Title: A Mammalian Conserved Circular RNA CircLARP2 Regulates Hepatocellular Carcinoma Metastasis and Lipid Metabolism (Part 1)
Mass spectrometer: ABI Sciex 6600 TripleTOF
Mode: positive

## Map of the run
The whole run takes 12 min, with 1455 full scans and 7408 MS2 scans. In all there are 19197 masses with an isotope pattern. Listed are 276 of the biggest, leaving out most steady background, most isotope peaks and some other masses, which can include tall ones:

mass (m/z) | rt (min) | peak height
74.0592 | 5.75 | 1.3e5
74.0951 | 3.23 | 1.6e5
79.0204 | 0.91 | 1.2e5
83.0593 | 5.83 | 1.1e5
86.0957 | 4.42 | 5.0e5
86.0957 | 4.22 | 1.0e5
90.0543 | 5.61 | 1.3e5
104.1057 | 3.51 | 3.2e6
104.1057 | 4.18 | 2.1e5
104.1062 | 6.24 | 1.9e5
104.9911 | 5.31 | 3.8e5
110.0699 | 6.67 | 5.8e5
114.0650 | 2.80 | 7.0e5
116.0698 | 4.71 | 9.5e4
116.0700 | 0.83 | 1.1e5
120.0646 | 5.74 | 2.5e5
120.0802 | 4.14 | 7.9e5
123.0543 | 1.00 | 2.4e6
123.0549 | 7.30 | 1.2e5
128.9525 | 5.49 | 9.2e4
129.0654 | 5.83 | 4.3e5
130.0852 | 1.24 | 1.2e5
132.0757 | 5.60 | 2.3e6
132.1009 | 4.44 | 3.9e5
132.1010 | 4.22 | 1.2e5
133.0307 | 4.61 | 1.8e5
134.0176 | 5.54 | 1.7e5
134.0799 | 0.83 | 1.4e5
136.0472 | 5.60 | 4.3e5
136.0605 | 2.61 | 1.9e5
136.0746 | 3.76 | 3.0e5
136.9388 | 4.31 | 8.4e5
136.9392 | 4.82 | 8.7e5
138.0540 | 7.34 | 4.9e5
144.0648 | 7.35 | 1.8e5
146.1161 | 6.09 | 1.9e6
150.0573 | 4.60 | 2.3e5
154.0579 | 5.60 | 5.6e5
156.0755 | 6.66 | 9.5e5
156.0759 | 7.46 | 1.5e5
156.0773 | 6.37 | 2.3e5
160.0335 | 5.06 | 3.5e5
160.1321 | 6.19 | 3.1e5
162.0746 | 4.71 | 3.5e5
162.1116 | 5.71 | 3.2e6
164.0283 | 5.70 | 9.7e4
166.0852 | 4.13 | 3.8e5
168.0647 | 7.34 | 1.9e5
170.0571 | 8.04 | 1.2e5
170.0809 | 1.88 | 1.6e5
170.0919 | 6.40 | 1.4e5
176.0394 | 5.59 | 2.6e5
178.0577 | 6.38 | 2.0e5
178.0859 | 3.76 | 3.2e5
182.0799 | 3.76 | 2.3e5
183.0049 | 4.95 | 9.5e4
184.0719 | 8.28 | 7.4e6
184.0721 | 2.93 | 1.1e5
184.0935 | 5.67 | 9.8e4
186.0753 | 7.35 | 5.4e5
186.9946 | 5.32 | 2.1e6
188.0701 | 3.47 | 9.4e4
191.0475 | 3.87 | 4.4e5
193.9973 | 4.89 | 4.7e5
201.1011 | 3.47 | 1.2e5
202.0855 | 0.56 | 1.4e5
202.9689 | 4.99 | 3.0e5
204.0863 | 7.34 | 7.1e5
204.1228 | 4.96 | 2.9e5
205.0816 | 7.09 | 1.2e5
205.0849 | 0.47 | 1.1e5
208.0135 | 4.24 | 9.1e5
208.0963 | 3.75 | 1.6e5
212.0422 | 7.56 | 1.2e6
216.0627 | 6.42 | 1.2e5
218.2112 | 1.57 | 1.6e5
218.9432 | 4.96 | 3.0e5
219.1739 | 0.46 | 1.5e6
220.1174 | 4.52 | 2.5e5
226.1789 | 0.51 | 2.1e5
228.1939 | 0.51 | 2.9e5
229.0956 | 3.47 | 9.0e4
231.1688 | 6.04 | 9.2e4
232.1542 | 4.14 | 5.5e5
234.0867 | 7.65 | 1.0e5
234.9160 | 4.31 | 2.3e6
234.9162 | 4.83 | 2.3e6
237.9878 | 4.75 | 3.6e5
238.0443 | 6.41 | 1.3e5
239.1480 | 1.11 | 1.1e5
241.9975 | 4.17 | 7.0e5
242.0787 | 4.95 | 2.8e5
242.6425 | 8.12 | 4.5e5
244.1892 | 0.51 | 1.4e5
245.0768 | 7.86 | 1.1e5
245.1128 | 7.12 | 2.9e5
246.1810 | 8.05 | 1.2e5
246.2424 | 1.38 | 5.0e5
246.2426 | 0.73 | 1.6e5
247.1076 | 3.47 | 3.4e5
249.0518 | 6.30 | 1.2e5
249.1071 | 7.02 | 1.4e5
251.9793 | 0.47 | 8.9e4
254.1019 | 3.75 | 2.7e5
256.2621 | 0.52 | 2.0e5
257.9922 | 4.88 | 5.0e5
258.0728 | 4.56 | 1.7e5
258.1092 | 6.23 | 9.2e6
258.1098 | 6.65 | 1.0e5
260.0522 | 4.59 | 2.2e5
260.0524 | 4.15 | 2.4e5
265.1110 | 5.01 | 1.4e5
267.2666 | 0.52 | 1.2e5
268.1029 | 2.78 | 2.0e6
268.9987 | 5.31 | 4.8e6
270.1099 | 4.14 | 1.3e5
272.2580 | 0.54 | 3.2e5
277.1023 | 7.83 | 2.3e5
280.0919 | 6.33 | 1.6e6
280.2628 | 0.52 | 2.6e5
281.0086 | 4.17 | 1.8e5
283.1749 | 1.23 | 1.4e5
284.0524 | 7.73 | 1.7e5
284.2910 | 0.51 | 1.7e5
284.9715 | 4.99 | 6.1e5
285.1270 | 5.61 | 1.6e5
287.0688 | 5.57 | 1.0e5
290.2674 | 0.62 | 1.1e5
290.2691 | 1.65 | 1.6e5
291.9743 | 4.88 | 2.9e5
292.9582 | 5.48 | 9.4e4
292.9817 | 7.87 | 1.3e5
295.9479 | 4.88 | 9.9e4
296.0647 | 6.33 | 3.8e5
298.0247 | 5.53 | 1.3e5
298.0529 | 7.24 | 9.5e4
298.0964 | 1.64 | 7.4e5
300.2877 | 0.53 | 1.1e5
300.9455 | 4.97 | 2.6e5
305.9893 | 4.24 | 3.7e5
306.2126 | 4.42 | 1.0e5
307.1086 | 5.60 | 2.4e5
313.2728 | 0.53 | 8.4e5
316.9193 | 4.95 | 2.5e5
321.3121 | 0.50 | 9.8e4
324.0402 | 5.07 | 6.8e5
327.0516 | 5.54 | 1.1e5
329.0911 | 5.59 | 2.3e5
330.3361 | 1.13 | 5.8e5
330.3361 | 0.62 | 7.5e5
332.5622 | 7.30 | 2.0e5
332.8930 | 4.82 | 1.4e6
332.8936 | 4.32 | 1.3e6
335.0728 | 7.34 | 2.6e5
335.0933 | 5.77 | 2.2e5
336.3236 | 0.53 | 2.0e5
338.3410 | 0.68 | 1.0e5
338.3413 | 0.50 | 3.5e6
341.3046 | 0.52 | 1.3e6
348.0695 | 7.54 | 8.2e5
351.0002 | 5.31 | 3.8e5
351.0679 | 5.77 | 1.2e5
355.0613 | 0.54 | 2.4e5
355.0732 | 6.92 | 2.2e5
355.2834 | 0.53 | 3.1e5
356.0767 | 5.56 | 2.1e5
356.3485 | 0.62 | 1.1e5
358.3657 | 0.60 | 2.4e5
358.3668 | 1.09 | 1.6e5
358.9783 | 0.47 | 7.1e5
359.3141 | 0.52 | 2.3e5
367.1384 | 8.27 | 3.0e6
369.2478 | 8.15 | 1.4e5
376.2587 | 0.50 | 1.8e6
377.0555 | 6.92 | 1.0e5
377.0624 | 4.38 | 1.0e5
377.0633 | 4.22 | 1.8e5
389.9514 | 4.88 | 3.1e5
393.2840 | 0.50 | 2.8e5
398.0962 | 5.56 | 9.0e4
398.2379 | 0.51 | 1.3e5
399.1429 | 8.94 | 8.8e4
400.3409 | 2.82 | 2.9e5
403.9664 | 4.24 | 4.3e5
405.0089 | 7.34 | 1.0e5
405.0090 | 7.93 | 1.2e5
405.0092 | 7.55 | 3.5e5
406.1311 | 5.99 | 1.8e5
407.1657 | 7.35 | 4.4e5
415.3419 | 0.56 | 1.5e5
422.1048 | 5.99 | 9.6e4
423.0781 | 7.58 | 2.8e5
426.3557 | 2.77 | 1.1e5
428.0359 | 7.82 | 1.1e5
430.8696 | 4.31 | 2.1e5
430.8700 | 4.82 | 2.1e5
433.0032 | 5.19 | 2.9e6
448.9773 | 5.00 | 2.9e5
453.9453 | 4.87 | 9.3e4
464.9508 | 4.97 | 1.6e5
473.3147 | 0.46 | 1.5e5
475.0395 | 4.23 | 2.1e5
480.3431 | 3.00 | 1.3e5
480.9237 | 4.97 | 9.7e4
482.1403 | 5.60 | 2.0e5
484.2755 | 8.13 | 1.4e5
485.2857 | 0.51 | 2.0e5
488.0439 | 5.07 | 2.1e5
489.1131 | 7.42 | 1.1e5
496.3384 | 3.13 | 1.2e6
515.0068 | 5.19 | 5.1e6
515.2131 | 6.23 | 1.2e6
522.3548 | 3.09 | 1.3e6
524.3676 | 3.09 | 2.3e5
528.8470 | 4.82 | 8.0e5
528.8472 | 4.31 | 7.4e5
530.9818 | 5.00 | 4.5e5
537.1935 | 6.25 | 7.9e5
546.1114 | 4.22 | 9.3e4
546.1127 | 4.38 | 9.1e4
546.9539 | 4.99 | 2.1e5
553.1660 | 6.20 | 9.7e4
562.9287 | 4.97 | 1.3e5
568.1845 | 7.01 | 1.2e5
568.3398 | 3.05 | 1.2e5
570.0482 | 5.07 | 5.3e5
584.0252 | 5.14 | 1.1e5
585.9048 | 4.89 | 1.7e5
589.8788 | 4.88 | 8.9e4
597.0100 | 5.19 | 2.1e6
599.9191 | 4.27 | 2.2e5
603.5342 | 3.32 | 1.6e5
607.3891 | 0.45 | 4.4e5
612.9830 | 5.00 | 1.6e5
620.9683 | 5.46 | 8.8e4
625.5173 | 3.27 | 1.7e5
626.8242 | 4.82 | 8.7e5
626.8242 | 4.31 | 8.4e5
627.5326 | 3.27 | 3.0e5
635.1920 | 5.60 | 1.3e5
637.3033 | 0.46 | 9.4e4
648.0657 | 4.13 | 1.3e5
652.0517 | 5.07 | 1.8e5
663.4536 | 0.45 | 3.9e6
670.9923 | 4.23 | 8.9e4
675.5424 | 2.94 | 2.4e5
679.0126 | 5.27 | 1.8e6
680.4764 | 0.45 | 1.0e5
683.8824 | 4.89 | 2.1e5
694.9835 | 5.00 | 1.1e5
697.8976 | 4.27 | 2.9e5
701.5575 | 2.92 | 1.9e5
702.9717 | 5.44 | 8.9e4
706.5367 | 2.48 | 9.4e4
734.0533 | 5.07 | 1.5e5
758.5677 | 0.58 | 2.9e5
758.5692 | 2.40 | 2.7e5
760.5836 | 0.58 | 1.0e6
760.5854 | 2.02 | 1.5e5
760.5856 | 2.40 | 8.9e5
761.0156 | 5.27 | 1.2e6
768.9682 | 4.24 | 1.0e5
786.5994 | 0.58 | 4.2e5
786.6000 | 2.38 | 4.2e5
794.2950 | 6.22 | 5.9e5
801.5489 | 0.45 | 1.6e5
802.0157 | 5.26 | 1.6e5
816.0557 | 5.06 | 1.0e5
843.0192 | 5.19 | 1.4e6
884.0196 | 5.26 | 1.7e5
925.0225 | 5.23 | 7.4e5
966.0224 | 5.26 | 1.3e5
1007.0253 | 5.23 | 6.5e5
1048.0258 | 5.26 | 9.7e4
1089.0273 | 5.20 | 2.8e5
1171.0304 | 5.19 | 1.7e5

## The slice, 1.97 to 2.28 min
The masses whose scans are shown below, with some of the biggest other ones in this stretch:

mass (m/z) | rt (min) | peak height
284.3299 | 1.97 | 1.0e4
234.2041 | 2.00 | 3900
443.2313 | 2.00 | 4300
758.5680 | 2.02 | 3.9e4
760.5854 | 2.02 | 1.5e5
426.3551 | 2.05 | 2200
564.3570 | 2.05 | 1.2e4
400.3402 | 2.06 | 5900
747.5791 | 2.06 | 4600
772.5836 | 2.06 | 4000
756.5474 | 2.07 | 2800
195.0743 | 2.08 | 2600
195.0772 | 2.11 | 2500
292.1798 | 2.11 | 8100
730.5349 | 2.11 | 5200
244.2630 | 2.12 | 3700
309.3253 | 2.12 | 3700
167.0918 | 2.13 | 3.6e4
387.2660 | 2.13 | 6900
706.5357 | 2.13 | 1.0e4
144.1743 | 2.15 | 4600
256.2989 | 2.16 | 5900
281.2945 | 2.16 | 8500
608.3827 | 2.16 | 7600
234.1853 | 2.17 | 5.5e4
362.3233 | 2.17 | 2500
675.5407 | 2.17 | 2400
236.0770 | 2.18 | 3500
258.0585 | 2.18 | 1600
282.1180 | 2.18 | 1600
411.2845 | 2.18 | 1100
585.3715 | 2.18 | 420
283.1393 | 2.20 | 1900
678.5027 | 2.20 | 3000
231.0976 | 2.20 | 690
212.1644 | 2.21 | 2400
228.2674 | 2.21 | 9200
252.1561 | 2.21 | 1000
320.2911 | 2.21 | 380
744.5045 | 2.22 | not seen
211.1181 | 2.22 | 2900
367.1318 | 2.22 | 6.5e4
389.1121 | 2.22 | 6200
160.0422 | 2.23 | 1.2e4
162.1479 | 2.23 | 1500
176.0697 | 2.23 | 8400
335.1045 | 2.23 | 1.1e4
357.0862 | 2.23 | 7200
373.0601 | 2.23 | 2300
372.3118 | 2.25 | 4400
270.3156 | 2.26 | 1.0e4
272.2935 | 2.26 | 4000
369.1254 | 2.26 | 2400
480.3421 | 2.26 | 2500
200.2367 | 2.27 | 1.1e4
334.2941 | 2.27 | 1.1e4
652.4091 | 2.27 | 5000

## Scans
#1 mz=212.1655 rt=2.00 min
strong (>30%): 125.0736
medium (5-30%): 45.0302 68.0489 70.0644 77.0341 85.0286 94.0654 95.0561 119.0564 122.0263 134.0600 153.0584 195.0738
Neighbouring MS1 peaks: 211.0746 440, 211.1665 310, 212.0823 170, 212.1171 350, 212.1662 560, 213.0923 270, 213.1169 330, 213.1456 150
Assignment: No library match. No confident formula. By mass alone: 94.0654 C6H8N+, 85.0286 C4H5O2+, 70.0644 C4H8N+. The spectrum may be mixed.

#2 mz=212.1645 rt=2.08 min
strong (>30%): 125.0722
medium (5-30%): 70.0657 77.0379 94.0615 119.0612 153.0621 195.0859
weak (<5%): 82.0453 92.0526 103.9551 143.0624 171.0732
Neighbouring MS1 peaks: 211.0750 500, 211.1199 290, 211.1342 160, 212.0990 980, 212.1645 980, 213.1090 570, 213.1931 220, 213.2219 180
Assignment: Ion formula probably C12H22NO2+. Another ion of the same compound would help confirm this. Some main peaks are unassigned, so the spectrum may be mixed. The spectrum may be mixed.

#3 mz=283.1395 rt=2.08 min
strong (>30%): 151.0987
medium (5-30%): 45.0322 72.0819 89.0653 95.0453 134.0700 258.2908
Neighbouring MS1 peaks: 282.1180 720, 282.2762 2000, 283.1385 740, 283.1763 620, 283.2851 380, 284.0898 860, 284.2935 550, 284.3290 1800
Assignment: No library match. Tentative formulas, best first: C12H19N4O4+ 0.30. Losses from the precursor: C5H8O4 to 151.0987. By mass alone: 72.0819 C4H10N+, 45.0322 C2H5O+. The spectrum may be mixed.

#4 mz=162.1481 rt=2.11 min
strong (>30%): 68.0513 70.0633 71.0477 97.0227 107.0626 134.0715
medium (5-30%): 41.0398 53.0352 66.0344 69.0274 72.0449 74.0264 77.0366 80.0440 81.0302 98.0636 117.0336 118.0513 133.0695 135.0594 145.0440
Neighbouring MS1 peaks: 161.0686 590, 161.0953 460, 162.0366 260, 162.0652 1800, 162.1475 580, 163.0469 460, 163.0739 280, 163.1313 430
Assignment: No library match. No confident formula. The spectrum may be mixed.

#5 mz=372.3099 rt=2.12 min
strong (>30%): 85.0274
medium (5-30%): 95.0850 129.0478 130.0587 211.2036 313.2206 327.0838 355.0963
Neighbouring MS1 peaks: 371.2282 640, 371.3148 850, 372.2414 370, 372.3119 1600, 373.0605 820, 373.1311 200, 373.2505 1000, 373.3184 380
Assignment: Ion formula probably C21H42NO4+. This scan alone may not settle the call. Confidence 0.70.
Peak formulas, by exact mass:
m/z 85.0274 C4H5O2+
m/z 95.0850 C7H11+
m/z 211.2036 C14H27O+

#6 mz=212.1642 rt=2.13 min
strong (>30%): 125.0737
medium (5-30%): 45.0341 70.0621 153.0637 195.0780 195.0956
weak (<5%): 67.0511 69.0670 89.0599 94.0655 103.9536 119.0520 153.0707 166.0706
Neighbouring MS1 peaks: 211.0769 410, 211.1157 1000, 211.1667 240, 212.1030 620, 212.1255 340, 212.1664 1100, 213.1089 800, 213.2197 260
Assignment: Ion formula probably C12H22NO2+. Another ion of the same compound would help confirm this. Some main peaks are unassigned, so the spectrum may be mixed. The spectrum may be mixed.

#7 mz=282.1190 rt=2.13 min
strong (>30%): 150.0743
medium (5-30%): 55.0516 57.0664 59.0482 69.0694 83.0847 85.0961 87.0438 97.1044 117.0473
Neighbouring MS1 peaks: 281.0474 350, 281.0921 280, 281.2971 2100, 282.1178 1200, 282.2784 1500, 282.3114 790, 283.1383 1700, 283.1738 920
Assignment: Ion formula C11H16N5O4+; adduct and structure open. Confidence 0.94.
Peak formulas, by exact mass:
m/z 59.0482 C3H7O+
m/z 69.0694 C5H9+
m/z 83.0847 C6H11+
m/z 87.0438 C4H7O2+

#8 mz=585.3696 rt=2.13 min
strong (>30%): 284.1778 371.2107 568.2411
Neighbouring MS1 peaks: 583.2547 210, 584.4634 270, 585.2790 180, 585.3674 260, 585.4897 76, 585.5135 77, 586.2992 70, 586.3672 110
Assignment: Ion formula probably C30H54N2O7P+. Another ion of the same compound would help confirm this. Confidence 0.63. The spectrum may be mixed.
Peak formulas, by exact mass:
m/z 371.2107 C18H32N2O4P+

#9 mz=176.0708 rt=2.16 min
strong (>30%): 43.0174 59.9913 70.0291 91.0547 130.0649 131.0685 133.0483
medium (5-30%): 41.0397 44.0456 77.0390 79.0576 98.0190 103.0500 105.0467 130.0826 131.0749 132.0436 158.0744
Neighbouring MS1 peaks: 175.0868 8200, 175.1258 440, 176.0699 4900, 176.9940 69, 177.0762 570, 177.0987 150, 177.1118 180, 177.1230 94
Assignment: Ion formula C10H10NO2+; adduct and structure open. This scan alone may not settle the call. Some main peaks are unassigned, so the spectrum may be mixed.

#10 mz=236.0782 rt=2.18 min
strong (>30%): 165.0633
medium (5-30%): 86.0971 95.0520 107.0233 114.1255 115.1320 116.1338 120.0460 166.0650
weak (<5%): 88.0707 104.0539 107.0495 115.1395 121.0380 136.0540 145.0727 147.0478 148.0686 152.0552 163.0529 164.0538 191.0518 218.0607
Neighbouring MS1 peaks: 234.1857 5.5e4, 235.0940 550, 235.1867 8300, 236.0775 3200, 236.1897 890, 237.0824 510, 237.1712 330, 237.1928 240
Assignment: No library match. No confident formula. By mass alone: 86.0971 C5H12N+.

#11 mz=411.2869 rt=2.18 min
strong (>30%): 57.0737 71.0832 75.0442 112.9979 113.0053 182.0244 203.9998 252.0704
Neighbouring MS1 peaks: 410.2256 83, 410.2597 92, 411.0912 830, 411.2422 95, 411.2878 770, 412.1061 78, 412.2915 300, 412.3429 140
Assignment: Ion formula probably C20H44O6P+. This scan alone may not settle the call. Some main peaks are unassigned, so the spectrum may be mixed. The spectrum may be mixed.

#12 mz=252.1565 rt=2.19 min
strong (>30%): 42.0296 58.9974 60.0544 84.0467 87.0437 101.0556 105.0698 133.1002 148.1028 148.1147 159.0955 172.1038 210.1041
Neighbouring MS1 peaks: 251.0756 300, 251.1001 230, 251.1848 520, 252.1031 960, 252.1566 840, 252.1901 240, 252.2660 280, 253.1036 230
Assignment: Ion formula probably C12H23NNaO3+. Another ion of the same compound would help confirm this. Some main peaks are unassigned, so the spectrum may be mixed. The spectrum may be mixed.

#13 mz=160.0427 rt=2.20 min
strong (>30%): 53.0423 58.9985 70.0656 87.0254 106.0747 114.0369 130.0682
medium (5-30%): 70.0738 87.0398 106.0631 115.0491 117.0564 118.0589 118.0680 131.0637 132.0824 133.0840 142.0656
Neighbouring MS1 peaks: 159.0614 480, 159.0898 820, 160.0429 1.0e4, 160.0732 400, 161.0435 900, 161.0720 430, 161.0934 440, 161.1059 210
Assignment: Ion formula probably C6H10NO2S+. Some main peaks are unassigned, so the spectrum may be mixed.

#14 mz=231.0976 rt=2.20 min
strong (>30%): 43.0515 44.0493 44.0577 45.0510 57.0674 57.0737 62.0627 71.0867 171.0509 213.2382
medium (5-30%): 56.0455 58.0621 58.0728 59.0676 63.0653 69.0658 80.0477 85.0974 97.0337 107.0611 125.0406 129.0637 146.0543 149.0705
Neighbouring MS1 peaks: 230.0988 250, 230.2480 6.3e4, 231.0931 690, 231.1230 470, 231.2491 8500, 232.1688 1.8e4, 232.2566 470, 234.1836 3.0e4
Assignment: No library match. No confident formula. By mass alone: 71.0867 C5H11+, 44.0493 C2H6N+.

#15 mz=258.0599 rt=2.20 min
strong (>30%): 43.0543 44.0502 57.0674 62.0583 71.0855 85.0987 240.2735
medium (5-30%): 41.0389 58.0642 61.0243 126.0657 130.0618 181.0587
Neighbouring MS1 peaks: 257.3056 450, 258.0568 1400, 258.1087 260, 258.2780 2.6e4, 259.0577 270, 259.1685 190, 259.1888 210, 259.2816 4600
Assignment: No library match. No confident formula. By mass alone: 58.0642 C3H8N+, 44.0502 C2H6N+, 43.0543 C3H7+, 41.0389 C3H5+.

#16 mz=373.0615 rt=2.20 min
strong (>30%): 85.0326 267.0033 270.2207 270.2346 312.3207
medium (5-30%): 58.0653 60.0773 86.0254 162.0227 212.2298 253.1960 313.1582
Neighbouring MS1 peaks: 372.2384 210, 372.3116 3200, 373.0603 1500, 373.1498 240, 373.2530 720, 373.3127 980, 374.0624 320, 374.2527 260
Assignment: Ion formula C16H18KN2O4S+; adduct and structure open. Another ion of the same compound would help confirm this. The spectrum may be mixed.

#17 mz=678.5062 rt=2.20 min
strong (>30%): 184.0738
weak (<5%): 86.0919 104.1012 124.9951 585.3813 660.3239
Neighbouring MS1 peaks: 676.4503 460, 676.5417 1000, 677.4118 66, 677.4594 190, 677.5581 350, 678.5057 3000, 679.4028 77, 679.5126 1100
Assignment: Level 3: PC 28:0 | C36H72NO8P | [M+H]+.

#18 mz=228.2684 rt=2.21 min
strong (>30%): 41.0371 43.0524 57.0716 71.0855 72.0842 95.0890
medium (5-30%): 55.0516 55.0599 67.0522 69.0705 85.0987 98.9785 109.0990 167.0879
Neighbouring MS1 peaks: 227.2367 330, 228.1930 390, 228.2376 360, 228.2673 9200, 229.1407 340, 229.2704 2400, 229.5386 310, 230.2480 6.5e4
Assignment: Ion formula probably C15H34N+. This spectrum alone may not be enough to confirm it. Some main peaks are unassigned, so the spectrum may be mixed.

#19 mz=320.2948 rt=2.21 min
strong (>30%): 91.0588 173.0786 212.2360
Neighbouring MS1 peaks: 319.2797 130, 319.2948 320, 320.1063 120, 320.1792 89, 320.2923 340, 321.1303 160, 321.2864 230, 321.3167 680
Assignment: C21H38NO+; most likely C21H38NO as [M]+. No structure assigned. The spectrum may be mixed.

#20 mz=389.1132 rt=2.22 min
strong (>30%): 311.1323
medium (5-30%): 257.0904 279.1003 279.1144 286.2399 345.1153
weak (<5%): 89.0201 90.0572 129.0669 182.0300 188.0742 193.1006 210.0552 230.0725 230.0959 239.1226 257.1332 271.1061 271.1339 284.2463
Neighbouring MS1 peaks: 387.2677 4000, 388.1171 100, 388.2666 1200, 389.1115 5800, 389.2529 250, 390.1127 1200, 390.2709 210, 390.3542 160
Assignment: Ion formula C17H22N2NaO5S+; adduct and structure open.

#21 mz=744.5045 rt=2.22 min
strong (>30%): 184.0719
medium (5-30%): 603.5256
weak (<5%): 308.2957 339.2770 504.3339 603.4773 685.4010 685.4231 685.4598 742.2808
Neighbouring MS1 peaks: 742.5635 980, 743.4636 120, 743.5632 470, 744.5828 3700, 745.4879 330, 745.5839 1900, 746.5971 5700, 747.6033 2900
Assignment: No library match. Tentative formulas, best first: C43H70NO9+ 0.10.

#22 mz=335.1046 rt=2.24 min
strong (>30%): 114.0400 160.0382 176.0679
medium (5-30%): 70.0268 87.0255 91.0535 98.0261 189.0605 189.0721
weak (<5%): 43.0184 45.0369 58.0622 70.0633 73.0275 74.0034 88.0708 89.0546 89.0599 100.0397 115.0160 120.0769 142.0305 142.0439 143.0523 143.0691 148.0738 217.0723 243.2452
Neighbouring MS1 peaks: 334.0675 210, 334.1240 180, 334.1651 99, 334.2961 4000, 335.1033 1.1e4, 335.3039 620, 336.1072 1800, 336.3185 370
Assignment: Comes out with scan 16, and the two masses fit one molecule, C16H18N2O4S, as [M+K]+ there and [M+H]+ here. C16H18N2O4S, seen as [M+H]+. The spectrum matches Penicillin G, CC1(C)SC2C(N=C(O)Cc3ccccc3)C(=O)N2C1C(=O)O (MSI level 2). Stereochemistry is not determined. (Organic acids and derivatives > Carboxylic acids and derivatives).
Peak formulas, by exact mass:
m/z 87.0255 C4H7S+
m/z 91.0535 C7H7+ benzyl/tropylium
m/z 142.0305 C6H8NOS+
m/z 143.0691 C7H11O3+
m/z 160.0382 C9H6NO2+
m/z 189.0721 C12H13S+

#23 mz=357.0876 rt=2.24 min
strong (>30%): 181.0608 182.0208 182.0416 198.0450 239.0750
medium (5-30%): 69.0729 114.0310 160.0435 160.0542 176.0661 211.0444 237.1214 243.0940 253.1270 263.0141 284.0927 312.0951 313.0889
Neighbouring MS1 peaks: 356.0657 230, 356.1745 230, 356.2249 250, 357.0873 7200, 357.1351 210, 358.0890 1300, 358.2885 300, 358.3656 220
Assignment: Appears at about the same time as scan 22, and the two masses fit one molecule, C16H18N2O4S, as [M+H]+ there and [M+Na]+ here. [M+Na]+ of C16H18N2O4S; a weak lead is Penicillin G, CC1(C)SC2C(NC(=O)Cc3ccccc3)C(=O)N2C1C(=O)O or something close to it. This scan alone may not settle the call. Confidence 0.52.
Peak formulas, by exact mass:
m/z 114.0310 C6H5NNa+
m/z 160.0435 C6H10NO2S+
m/z 182.0208 C9H5NNaO2+
m/z 182.0416 C6H9NNaO4+

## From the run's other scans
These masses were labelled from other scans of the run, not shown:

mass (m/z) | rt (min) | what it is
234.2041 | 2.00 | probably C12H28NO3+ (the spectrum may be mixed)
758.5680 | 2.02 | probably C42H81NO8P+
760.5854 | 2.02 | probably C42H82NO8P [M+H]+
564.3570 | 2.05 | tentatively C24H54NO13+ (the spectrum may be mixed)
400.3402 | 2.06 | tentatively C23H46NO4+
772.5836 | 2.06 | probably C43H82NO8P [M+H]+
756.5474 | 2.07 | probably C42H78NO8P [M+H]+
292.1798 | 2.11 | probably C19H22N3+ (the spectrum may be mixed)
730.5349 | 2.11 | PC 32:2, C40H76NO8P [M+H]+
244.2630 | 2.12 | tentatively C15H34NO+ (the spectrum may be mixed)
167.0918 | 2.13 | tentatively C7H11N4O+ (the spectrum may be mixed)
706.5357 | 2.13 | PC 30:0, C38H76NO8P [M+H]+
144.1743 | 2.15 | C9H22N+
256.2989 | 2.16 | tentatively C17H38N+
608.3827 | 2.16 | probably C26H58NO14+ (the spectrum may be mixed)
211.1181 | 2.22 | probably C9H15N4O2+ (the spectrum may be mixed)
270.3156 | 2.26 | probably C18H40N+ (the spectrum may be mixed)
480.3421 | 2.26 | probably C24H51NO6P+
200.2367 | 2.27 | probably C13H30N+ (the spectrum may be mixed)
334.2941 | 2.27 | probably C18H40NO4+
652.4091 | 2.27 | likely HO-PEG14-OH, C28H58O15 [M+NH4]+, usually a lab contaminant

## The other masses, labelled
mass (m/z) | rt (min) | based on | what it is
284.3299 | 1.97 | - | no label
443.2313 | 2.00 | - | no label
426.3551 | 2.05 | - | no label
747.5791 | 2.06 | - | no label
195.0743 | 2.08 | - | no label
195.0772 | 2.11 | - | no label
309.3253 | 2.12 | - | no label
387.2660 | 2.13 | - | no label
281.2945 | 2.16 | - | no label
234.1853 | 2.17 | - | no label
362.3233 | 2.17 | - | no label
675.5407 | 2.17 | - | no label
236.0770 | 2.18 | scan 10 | no label
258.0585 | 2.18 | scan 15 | no label
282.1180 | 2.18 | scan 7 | C11H16N5O4+
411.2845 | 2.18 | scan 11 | tentatively C20H44O6P+ (the spectrum may be mixed)
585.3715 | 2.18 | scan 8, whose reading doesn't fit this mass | no label
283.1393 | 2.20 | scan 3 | no label
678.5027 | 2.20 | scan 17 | PC 28:0, C36H72NO8P [M+H]+
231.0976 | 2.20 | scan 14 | no label
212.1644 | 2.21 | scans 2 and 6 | tentatively C12H22NO2+ (the spectrum may be mixed)
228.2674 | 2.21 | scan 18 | tentatively C15H34N+ (the spectrum may be mixed)
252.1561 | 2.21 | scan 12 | tentatively C12H23NNaO3+ (the spectrum may be mixed)
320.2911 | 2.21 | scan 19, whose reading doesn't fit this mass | no label
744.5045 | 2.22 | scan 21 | no label
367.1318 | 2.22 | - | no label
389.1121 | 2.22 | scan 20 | probably C17H22N2NaO5S+
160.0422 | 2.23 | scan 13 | tentatively C6H10NO2S+ (the spectrum may be mixed)
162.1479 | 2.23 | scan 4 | no label
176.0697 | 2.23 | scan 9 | probably C10H10NO2+ (the spectrum may be mixed)
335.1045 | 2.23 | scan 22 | putatively Penicillin G, C16H18N2O4S [M+H]+
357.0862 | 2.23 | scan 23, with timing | probably [M+Na]+ of the molecule that gives 335.1045 (putatively Penicillin G)
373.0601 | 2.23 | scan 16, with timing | probably [M+K]+ of the molecule that gives 335.1045 (putatively Penicillin G)
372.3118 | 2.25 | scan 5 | tentatively C21H42NO4+
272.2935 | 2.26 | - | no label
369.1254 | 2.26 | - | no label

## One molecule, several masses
- At 2.23 min, 3 masses probably come from one molecule, putatively Penicillin G (C16H18N2O4S): 335.1045 [M+H]+, 357.0862 [M+Na]+ and 373.0601 [M+K]+.